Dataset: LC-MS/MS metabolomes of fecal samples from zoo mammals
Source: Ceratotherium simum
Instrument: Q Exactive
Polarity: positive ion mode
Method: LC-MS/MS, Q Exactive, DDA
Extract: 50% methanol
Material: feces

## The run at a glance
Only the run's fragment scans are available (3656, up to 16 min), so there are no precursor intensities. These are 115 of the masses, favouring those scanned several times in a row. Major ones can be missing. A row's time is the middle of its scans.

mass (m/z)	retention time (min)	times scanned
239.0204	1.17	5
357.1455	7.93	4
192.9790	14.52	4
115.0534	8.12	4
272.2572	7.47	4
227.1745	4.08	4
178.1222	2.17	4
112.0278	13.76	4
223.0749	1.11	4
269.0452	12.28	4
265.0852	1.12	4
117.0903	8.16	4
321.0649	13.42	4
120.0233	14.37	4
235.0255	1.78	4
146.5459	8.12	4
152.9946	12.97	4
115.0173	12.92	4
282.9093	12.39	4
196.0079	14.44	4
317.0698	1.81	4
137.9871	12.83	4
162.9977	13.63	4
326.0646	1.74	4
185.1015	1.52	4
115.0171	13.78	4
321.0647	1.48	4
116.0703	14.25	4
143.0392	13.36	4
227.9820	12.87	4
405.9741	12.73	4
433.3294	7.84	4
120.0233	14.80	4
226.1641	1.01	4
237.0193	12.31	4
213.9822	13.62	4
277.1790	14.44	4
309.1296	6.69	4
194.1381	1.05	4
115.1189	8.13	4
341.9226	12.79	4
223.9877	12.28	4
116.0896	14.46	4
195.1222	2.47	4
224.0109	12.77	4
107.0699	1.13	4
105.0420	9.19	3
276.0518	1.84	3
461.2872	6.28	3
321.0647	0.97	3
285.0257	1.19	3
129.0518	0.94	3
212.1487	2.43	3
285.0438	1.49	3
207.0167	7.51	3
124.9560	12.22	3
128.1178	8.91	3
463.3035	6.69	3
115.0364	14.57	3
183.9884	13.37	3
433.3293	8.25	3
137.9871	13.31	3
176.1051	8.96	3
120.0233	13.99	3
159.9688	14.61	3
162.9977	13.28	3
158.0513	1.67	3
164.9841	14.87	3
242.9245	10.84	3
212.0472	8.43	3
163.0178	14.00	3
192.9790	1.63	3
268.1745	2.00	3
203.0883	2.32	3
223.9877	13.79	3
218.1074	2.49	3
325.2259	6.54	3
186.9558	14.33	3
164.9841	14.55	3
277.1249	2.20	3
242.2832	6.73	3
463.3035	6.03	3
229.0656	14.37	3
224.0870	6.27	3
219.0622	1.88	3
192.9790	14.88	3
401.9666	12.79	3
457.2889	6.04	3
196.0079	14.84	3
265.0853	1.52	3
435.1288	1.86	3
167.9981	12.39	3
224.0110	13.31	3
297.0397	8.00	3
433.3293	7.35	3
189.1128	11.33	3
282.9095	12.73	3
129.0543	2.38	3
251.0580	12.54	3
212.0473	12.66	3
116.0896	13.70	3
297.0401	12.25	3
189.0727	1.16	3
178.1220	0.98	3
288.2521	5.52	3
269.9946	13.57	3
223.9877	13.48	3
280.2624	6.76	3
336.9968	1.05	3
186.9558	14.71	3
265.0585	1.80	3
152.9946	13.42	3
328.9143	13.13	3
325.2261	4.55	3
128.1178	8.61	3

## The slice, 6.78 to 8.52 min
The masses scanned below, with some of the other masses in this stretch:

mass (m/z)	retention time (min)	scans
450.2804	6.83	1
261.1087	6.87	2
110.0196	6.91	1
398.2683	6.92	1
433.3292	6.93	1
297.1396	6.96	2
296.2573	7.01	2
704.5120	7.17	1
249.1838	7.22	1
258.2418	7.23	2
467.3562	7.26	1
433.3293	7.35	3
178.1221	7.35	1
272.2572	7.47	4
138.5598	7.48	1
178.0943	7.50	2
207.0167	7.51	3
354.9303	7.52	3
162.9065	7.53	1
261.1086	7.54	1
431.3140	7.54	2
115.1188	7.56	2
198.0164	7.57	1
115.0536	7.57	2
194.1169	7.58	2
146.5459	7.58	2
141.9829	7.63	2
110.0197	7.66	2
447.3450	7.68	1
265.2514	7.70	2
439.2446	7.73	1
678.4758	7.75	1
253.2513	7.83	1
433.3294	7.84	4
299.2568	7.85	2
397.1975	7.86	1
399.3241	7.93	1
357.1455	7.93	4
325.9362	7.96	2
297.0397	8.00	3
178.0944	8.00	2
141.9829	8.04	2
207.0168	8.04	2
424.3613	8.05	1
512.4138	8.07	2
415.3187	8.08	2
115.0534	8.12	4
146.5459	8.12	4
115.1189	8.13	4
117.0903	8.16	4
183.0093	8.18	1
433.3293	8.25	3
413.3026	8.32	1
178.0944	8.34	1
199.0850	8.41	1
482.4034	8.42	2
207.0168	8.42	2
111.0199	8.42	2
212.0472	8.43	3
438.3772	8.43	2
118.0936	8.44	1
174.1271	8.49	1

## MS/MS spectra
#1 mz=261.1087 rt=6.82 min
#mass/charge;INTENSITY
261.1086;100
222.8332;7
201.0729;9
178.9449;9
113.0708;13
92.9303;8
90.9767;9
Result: Best ion formula, uncertain: C13H18NaO4+. This ion alone may not settle the call.

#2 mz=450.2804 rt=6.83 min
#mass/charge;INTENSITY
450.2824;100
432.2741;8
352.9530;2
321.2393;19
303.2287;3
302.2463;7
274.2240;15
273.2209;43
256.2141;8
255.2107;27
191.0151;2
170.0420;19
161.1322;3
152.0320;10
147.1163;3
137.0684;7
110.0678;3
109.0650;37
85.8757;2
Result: Composition C23H41NNaO6+; not identified further. A better scan would help confirm this.
Assigned peaks: m/z 109.0650 C7H9O+ | m/z 147.1163 C11H15+ | m/z 152.0320 C5H7NNaO3+ | m/z 161.1322 C12H17+ | m/z 170.0420 C5H9NNaO4+ | m/z 273.2209 C19H29O+ | m/z 302.2463 C18H33NNaO+ | m/z 303.2287 C18H32NaO2+ | m/z 321.2393 C18H34NaO3+ | m/z 450.2824 precursor

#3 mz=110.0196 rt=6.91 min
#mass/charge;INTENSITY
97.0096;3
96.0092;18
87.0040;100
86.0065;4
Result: Reads as inorganic or metal-containing ion. A better scan would help confirm this.

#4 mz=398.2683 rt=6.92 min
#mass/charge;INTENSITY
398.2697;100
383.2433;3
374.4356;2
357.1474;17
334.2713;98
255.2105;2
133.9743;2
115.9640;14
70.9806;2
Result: Ion C20H41NNaO3S+, likely [M+Na]+ of C20H41NO3S; structure open. This ion alone may not settle the call.
Assigned peaks: m/z 334.2713 C19H37NNaO2+ | m/z 398.2697 precursor

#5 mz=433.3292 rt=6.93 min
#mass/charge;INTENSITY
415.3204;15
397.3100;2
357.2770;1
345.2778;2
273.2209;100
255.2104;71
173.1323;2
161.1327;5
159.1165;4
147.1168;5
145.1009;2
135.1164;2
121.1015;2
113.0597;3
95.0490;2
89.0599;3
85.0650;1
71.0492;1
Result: [M+H]+ of C27H44O4; a weak lead is Barbourgenin, CC1C2C(CC3C4CCC5CC(O)CCC5(C)C4CCC32C)OC12CCC(CO)CO2 or something close to it.
Assigned peaks: m/z 147.1168 C11H15+ | m/z 161.1327 C12H17+ | m/z 255.2104 C19H27+ | m/z 273.2209 C19H29O+ | m/z 415.3204 C27H43O3+
Possible structures for C27H44O4 [M+H]+ (probability): Barbourgenin, CC1C2C(CC3C4CCC5CC(O)CCC5(C)C4CCC32C)OC12CCC(CO)CO2 0.05 | CC1C2C(CC3C4CCC5CC(O)CCC5(C)C4CCC32C)OC12CCC(C)(O)CO2 0.05 | CC1COC2(OC3CC4C5CCC6CC(O)CCC6(C)C5CCC4(C)C3C2C)C(O)C1 0.04 | CC1COC(C2(O)OC3CC4C5CCC6CC(O)CCC6(C)C5CCC4(C)C3C2C)C1 0.03 | not listed 0.83

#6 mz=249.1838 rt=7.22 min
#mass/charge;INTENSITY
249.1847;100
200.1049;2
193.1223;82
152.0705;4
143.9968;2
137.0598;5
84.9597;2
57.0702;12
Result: [M+H]+ of C16H24O2, probably 3',5'-Bis(tert-butyl)-4'-hydroxyacetophenone, CC(=O)c1cc(C(C)(C)C)c(O)c(C(C)(C)C)c1.
Assigned peaks: m/z 57.0702 C4H9+ | m/z 137.0598 C8H9O2+ | m/z 193.1223 C12H17O2+ | m/z 249.1847 precursor
Possible structures for C16H24O2 [M+H]+ (probability): 3',5'-Bis(tert-butyl)-4'-hydroxyacetophenone, CC(=O)c1cc(C(C)(C)C)c(O)c(C(C)(C)C)c1 0.76 | 1-(3,5-ditert-butyl-2-hydroxyphenyl)ethanone, CC(=O)c1cc(C(C)(C)C)cc(C(C)(C)C)c1O 0.03 | 7-tert-butyl-2,2,8-trimethyl-3,4-dihydrochromen-6-ol, Cc1c2c(cc(O)c1C(C)(C)C)CCC(C)(C)O2 0.03 | not listed 0.18

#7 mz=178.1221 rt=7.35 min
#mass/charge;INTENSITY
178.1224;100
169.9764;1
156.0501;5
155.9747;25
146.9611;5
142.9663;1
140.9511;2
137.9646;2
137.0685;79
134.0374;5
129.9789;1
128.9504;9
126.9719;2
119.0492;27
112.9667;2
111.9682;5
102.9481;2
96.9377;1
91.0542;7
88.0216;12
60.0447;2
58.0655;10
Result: Best ion formula, uncertain: C11H16NO+.

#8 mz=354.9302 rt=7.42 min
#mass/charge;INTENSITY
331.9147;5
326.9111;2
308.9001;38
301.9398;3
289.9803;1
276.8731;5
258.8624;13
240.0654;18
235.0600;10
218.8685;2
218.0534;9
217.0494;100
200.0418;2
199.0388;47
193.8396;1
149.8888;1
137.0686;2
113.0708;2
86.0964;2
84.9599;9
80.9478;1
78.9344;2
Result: Reads as inorganic or metal-containing ion. A better scan would help confirm this.

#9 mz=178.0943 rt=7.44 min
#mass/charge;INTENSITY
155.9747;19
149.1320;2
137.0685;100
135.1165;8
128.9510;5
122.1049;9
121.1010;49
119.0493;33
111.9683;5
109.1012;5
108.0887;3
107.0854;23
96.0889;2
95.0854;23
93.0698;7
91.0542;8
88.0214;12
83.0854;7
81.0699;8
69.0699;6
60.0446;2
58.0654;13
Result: Small ions: 83.0854 C6H11+, 81.0699 C6H9+, 69.0699 C5H9+, 58.0654 C3H8N+.

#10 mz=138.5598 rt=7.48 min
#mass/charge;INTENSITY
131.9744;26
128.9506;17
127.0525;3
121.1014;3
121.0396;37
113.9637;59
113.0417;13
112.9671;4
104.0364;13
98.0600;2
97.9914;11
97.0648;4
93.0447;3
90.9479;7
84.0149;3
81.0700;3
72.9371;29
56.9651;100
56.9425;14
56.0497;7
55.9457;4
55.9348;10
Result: Reads as inorganic or metal-containing ion.

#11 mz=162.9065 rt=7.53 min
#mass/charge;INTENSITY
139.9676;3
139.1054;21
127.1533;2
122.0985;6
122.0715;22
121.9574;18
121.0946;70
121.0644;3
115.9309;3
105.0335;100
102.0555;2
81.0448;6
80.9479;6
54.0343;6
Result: Unassigned.

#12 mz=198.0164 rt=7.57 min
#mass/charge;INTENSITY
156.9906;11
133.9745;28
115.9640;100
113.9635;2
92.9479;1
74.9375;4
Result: Reads as inorganic or metal-containing ion.

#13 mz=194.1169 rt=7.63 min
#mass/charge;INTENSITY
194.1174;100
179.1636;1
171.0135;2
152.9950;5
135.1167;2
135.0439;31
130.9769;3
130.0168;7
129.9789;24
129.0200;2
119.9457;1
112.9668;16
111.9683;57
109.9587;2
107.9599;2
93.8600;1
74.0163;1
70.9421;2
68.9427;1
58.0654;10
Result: Best ion formula, uncertain: C11H16NO2+.

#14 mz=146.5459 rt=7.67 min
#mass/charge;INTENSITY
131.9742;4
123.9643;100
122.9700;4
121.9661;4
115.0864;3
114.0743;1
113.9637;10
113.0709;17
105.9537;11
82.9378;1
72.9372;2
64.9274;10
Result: Reads as inorganic or metal-containing ion.

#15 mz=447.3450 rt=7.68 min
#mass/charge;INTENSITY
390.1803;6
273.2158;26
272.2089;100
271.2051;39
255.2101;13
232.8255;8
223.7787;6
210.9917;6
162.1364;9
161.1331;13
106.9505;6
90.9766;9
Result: Composition C28H47O4+; not identified further. A better scan would help confirm this. Much of the strong signal is not assigned to this ion.

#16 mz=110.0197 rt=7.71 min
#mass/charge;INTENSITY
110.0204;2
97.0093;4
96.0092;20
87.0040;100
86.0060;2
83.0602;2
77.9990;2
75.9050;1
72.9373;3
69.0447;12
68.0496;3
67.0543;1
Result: Reads as inorganic or metal-containing ion. A better scan would help confirm this.

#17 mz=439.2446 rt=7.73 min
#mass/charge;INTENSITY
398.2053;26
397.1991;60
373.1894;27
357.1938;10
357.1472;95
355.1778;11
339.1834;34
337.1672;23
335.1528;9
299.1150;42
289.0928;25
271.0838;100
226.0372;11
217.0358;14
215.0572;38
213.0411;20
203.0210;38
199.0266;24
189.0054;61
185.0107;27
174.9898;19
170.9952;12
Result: Best ion formula, uncertain: C25H36NaO5+. This ion alone may not settle the call. Much of the strong signal is not assigned to this ion.

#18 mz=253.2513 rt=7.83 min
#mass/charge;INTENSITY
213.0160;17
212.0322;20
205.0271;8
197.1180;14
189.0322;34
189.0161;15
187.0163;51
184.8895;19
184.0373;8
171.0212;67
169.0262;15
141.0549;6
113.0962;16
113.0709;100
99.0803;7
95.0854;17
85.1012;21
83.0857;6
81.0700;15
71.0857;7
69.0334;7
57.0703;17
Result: Composition C17H33O+; not identified further. A better scan would help confirm this. Much of the strong signal is not assigned to this ion.

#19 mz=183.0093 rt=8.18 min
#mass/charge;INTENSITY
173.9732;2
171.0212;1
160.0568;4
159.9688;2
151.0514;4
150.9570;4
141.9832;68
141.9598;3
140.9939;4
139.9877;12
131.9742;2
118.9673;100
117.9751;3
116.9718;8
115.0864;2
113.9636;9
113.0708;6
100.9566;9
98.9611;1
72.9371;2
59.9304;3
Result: Reads as inorganic or metal-containing ion.

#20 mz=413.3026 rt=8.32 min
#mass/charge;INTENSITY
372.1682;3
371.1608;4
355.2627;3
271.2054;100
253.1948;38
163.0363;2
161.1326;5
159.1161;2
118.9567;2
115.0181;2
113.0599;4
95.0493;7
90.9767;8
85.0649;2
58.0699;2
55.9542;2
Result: Ion C27H41O3+, likely [M+H]+ of C27H40O3; structure open.
Assigned peaks: m/z 95.0493 C6H7O+ | m/z 113.0599 C6H9O2+ | m/z 161.1326 C12H17+ | m/z 253.1948 C19H25+ | m/z 271.2054 C19H27O+

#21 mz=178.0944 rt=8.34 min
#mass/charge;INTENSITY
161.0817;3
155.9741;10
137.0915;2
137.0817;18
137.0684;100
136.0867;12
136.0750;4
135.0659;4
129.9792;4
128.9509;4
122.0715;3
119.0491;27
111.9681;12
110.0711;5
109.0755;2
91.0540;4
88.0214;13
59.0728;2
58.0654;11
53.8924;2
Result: Small ions: 137.0817 C6H9N4+, 136.0867 C7H10N3+, 58.0654 C3H8N+.

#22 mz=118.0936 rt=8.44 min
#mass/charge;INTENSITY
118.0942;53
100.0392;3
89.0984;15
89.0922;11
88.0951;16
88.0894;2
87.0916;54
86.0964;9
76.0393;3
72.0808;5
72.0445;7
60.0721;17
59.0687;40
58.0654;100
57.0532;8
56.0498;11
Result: Unknown.

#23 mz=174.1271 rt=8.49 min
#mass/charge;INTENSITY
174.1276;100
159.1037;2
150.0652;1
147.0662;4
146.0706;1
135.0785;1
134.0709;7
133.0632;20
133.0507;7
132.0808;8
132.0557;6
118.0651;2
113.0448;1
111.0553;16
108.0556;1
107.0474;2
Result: Best ion formula, uncertain: C12H16N+.

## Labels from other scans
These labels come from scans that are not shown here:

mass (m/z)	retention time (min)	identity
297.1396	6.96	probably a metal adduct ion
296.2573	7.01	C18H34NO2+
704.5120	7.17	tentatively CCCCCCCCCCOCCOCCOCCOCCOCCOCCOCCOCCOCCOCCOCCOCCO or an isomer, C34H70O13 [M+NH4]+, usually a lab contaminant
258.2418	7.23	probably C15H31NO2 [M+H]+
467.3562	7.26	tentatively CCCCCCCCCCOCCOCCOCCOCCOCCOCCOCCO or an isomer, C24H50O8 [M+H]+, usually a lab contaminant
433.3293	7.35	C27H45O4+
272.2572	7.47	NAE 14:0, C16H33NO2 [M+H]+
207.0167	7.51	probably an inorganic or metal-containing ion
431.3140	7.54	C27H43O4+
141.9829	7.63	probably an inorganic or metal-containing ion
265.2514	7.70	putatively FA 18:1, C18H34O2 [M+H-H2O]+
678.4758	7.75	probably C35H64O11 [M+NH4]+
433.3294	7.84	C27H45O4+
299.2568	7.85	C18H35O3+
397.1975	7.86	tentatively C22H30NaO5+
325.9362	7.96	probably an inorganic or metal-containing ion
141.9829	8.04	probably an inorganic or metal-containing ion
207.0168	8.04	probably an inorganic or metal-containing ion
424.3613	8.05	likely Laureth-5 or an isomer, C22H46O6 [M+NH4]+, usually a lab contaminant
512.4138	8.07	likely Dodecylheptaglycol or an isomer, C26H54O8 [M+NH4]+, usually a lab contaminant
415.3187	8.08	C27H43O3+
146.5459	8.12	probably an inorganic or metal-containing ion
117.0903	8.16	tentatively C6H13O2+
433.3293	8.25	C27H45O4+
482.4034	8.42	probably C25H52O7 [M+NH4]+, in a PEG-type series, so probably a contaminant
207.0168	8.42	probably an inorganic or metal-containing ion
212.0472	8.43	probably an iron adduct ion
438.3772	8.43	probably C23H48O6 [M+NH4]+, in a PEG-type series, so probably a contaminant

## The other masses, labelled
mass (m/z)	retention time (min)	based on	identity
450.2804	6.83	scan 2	probably C23H41NNaO6+
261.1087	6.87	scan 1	tentatively C13H18NaO4+
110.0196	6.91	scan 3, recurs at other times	probably an inorganic or metal-containing ion (perhaps background, or a peak's tail)
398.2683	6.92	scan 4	probably C20H41NO3S [M+Na]+
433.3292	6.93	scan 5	tentatively Barbourgenin or an isomer, C27H44O4 [M+H]+
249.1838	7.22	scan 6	likely 3',5'-Bis(tert-butyl)-4'-hydroxyacetophenone, C16H24O2 [M+H]+, usually a lab contaminant
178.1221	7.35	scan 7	tentatively C11H16NO+
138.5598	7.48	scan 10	probably an inorganic or metal-containing ion
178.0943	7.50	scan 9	unassigned
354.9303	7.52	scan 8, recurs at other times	probably an inorganic or metal-containing ion (perhaps background, or a peak's tail)
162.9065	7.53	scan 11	unassigned
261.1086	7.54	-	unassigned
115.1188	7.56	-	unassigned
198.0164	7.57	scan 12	probably an inorganic or metal-containing ion
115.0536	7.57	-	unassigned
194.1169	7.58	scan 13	tentatively C11H16NO2+
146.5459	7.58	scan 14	probably an inorganic or metal-containing ion
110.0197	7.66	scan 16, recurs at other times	probably an inorganic or metal-containing ion (perhaps background, or a peak's tail)
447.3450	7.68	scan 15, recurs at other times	probably C28H47O4+ (the spectrum may be mixed) (perhaps background, or a peak's tail)
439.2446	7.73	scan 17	tentatively C25H36NaO5+ (the spectrum may be mixed)
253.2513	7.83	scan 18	probably C17H33O+ (the spectrum may be mixed)
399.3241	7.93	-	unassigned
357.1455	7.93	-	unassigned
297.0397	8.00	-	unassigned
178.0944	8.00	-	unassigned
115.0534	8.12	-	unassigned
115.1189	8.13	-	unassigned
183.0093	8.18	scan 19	probably an inorganic or metal-containing ion
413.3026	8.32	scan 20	probably C27H40O3 [M+H]+
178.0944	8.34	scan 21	unassigned
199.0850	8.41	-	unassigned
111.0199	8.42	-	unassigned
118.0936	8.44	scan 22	unassigned
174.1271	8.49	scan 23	tentatively C12H16N+